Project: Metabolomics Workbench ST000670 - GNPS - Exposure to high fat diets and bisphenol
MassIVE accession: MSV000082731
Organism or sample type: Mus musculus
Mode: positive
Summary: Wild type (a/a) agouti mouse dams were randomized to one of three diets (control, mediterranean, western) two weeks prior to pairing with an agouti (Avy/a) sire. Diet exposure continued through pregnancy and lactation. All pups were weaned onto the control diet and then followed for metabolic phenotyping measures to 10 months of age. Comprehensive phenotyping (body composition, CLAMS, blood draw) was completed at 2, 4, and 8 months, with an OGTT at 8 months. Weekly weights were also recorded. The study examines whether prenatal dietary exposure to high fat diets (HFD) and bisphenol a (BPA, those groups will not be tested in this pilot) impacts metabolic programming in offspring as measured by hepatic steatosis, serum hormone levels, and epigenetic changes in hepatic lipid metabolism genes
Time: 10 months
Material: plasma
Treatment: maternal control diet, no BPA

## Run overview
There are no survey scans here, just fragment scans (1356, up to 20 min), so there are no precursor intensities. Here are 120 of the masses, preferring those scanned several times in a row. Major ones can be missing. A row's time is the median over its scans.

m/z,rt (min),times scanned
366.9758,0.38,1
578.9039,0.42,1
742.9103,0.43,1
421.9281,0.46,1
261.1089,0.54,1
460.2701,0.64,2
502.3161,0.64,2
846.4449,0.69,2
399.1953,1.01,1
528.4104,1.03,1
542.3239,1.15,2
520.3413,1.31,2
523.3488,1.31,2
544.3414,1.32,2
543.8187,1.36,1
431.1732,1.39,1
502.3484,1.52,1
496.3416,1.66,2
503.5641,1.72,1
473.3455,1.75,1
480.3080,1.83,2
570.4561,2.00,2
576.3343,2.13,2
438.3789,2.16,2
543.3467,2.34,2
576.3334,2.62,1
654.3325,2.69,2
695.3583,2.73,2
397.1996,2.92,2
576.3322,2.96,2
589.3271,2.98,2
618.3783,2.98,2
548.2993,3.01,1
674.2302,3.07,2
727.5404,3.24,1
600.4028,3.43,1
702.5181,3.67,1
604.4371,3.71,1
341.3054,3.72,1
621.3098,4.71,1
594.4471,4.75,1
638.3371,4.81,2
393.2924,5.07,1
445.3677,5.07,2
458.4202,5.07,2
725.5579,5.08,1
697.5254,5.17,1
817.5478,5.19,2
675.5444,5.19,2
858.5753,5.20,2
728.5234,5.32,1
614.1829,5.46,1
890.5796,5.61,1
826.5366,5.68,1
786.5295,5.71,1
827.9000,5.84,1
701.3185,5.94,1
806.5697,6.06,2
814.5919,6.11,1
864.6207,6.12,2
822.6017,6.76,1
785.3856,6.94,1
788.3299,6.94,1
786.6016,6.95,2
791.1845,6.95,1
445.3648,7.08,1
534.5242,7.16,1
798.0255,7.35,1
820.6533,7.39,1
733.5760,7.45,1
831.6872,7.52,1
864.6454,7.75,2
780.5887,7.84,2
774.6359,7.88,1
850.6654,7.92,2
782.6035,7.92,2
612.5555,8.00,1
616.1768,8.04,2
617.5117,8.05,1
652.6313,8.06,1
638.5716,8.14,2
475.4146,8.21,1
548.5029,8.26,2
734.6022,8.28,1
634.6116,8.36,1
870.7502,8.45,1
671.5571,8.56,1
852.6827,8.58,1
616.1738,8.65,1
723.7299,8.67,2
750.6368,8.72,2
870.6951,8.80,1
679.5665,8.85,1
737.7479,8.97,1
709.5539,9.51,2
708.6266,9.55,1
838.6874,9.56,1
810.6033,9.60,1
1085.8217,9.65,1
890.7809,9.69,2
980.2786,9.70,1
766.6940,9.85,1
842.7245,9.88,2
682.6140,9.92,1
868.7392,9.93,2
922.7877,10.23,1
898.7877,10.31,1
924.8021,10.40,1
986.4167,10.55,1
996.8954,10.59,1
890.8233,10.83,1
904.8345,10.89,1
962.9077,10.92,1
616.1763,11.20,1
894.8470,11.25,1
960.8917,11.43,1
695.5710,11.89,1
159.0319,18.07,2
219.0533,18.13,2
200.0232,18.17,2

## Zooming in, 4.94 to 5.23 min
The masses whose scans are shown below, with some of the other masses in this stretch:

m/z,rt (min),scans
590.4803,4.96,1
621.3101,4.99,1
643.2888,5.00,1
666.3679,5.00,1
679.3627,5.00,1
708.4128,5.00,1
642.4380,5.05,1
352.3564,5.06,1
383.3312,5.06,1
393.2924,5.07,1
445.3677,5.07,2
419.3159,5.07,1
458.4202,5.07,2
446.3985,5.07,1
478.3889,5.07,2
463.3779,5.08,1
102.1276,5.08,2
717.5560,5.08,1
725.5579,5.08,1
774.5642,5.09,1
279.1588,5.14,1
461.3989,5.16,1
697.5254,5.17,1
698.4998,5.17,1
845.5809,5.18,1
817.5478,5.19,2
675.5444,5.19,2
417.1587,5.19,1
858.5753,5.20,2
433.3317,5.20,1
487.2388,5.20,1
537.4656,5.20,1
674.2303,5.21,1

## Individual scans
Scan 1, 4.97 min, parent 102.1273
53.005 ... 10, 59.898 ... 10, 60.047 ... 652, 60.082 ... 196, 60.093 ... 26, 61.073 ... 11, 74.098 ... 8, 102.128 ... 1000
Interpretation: Best ion formula, uncertain: C6H16N+.

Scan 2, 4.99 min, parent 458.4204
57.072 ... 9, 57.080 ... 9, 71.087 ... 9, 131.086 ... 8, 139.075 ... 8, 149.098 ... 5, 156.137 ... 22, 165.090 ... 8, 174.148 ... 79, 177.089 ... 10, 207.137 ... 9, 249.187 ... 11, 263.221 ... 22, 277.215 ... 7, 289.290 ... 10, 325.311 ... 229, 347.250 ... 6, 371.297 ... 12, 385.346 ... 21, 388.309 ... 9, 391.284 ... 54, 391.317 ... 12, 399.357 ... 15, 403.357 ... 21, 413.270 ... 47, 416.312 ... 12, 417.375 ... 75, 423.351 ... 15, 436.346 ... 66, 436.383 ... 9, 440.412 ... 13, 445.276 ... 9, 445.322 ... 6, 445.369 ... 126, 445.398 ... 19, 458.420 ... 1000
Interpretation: Best ion formula, uncertain: C27H56NO4+.

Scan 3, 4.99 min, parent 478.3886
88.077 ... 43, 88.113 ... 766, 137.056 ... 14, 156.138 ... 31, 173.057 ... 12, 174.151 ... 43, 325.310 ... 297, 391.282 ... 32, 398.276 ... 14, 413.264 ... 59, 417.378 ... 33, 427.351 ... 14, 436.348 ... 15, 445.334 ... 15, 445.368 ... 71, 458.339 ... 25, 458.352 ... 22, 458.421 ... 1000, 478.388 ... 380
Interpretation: Composition C29H52NO4+; not identified further. A better scan would help confirm this.
Annotated peaks: 478.388 C29H52NO4+ precursor | 325.310 C21H41O2+ | 88.113 C5H14N+ | 88.077 C4H10NO+

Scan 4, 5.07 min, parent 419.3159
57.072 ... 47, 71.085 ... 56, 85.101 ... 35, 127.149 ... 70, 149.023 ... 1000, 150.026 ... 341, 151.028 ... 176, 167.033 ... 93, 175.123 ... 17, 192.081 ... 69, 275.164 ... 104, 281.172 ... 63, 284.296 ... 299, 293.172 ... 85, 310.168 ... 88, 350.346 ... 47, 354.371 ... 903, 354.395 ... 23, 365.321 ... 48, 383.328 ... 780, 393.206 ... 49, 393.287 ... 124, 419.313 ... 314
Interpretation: Ion C26H43O4+, likely [M+H]+ of C26H42O4; structure open. Some main peaks are unassigned, so the spectrum may be mixed.

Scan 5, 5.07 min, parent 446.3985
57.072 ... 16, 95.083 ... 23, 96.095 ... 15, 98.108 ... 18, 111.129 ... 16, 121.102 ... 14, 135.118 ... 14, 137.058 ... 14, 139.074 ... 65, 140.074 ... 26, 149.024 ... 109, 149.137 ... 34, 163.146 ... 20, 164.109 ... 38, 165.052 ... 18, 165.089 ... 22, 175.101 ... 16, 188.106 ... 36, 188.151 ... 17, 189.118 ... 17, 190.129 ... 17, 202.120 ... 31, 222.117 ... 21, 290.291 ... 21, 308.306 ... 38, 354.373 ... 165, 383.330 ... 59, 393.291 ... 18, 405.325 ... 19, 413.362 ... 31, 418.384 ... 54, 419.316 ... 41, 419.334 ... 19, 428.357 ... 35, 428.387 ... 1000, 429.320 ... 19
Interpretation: Ion C29H52NO2+, likely [M+H]+ of C29H51NO2; structure open.
Annotated peaks: 428.387 C29H50NO+ (loss of H2O) | 383.330 C27H43O+ | 354.373 C23H48NO+ (loss of C6H4O) | 139.074 C8H11O2+

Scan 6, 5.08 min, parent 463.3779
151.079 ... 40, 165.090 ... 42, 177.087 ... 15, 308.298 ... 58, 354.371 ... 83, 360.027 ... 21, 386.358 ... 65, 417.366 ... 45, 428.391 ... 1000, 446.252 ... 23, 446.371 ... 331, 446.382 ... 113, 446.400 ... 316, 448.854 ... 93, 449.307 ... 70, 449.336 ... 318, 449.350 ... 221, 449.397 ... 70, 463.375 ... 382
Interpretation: Composition C29H51O4+; not identified further. A better scan would help confirm this. Some main peaks are unassigned, so the spectrum may be mixed.

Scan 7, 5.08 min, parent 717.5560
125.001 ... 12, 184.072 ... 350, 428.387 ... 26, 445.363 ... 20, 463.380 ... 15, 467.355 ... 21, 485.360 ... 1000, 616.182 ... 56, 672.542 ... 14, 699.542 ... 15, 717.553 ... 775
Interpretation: Best ion formula, uncertain: C39H78N2O7P+.

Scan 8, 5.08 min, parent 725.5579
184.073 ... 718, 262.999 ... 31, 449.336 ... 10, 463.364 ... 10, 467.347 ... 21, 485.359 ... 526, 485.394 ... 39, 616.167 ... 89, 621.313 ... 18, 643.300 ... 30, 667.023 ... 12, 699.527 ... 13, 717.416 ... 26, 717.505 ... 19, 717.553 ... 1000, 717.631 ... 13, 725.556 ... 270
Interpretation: Best ion formula, uncertain: C41H78N2O6P+. A better scan would help confirm this.

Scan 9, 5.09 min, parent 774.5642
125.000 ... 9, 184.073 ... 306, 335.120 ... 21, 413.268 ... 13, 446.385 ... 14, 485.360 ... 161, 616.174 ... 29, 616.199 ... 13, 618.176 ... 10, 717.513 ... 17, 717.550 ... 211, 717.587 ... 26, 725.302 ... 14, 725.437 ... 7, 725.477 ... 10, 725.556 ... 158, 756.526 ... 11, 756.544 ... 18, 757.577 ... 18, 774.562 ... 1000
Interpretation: Likely the lipid PC 34:2;O (C42H80NO9P, [M+H]+).
Annotated peaks: 774.562 C42H81NO9P+ precursor | 485.360 C24H54O7P+ | 446.385 C25H52NO5+ | 184.073 C5H15NO4P+

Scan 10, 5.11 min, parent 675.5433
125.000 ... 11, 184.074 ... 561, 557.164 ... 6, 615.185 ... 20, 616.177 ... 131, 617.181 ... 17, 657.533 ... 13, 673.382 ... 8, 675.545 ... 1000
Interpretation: sphingomyelin; SM 32:1;O2; C37H75N2O6P; [M+H]+.
Annotated peaks: 675.545 C37H76N2O6P+ precursor | 184.074 C5H15NO4P+

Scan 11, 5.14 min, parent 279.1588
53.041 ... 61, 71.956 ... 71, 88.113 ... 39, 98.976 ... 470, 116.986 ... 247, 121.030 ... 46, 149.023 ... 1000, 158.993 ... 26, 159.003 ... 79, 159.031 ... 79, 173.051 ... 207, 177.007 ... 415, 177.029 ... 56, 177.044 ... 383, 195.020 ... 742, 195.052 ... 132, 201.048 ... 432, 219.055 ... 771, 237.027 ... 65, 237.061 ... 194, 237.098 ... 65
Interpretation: Ion C16H23O4+, likely [M+H]+ of C16H22O4; structure open. Some main peaks are unassigned, so the spectrum may be mixed.

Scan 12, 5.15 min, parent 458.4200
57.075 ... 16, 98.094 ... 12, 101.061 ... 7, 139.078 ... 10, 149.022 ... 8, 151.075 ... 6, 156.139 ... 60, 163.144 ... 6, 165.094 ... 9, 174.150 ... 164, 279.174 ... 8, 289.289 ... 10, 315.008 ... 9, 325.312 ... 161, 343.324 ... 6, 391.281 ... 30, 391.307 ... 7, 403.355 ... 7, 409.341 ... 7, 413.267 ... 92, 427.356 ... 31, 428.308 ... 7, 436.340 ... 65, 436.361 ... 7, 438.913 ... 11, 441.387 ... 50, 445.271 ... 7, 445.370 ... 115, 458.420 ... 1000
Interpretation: Best ion formula, uncertain: C27H56NO4+. A better scan would help confirm this.
Annotated peaks: 458.420 C27H56NO4+ precursor | 325.312 C21H41O2+ | 174.150 C9H20NO2+ | 156.139 C9H18NO+ | 101.061 C5H9O2+

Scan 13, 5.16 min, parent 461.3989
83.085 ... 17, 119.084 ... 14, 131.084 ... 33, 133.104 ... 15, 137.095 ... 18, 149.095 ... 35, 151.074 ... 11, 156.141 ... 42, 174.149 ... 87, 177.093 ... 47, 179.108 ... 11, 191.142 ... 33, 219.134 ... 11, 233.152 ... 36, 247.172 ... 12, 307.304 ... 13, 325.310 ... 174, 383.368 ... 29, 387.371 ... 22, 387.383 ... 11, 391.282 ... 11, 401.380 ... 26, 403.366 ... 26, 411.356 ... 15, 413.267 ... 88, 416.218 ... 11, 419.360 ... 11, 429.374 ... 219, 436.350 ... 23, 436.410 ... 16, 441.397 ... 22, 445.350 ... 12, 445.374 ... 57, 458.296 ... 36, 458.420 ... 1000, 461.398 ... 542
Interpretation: Best ion formula, uncertain: C30H53O3+. A better scan would help confirm this. Some main peaks are unassigned, so the spectrum may be mixed.

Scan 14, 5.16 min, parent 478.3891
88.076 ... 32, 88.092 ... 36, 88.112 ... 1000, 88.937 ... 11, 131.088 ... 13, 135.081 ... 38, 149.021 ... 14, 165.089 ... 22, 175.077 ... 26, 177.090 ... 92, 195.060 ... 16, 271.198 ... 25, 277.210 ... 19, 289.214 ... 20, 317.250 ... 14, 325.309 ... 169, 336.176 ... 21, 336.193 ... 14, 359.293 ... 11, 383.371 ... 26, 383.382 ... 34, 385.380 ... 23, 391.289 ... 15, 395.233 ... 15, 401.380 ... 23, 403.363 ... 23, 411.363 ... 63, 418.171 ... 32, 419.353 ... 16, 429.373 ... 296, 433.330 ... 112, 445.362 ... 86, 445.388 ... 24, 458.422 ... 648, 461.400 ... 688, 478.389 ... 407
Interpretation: Best ion formula, uncertain: C29H52NO4+.

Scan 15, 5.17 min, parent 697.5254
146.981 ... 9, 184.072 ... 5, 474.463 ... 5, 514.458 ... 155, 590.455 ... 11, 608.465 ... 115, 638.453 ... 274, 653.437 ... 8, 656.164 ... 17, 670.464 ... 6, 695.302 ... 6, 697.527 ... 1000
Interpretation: Comes out with scan 10, and together they fit one molecule, C37H75N2O6P, as [M+H]+ there and [M+Na]+ here. The ion is then C37H75N2NaO6P+.
Annotated peaks: 697.527 C37H75N2NaO6P+ precursor | 638.453 C34H66NNaO6P+ (loss of C3H9N)

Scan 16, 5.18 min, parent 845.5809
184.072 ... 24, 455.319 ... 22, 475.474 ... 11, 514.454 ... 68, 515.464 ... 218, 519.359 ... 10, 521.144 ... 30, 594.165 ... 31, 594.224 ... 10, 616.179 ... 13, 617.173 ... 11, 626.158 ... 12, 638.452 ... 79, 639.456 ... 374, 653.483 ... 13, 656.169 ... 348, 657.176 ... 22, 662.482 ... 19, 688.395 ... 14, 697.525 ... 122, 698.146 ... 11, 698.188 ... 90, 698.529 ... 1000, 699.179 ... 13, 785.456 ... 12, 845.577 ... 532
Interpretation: A weak lead: PC 40:9, C48H78NO8P, [M+NH4]+.
Annotated peaks: 845.577 C48H82N2O8P+ precursor | 698.529 C43H73NO4P+ | 638.452 C36H65NO6P+

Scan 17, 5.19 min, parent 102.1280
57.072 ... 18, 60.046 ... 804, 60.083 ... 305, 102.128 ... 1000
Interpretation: Best ion formula, uncertain: C6H16N+.

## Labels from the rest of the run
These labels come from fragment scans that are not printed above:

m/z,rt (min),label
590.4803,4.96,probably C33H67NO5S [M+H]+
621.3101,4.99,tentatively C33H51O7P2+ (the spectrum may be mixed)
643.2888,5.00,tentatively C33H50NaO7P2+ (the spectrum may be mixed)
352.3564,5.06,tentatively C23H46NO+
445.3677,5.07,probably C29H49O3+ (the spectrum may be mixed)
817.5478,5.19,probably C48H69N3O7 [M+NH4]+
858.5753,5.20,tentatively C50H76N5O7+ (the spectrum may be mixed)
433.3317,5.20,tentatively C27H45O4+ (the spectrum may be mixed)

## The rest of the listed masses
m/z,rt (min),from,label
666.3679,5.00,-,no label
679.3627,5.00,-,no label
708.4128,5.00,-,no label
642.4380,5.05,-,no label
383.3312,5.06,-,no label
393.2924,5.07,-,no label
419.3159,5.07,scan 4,probably C26H42O4 [M+H]+ (the spectrum may be mixed)
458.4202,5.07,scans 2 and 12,tentatively C27H56NO4+
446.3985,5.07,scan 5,probably C29H51NO2 [M+H]+
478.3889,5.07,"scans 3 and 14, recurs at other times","probably C29H52NO4+ (perhaps background, or a peak's tail)"
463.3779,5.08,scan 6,probably C29H51O4+ (the spectrum may be mixed)
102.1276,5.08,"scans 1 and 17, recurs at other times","tentatively C6H16N+ (perhaps background, or a peak's tail)"
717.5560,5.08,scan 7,tentatively C39H78N2O7P+
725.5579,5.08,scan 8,tentatively C41H78N2O6P+
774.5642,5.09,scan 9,"likely PC 34:2;O, C42H80NO9P [M+H]+"
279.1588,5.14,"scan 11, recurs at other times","probably C16H22O4 [M+H]+ (the spectrum may be mixed) (perhaps background, or a peak's tail)"
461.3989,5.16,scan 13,tentatively C30H53O3+ (the spectrum may be mixed)
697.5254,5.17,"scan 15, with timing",probably [M+Na]+ of the molecule that gives 675.5444 (SM 32:1;O2)
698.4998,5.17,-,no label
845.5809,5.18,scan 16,"tentatively PC 40:9, C48H78NO8P [M+NH4]+"
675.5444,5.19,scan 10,"SM 32:1;O2, C37H75N2O6P [M+H]+"
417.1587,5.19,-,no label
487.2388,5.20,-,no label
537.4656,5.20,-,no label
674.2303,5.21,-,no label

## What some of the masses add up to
- At 5.19 min, 2 masses probably come from one molecule, SM 32:1;O2 (C37H75N2O6P): 675.5444 [M+H]+ and 697.5254 [M+Na]+.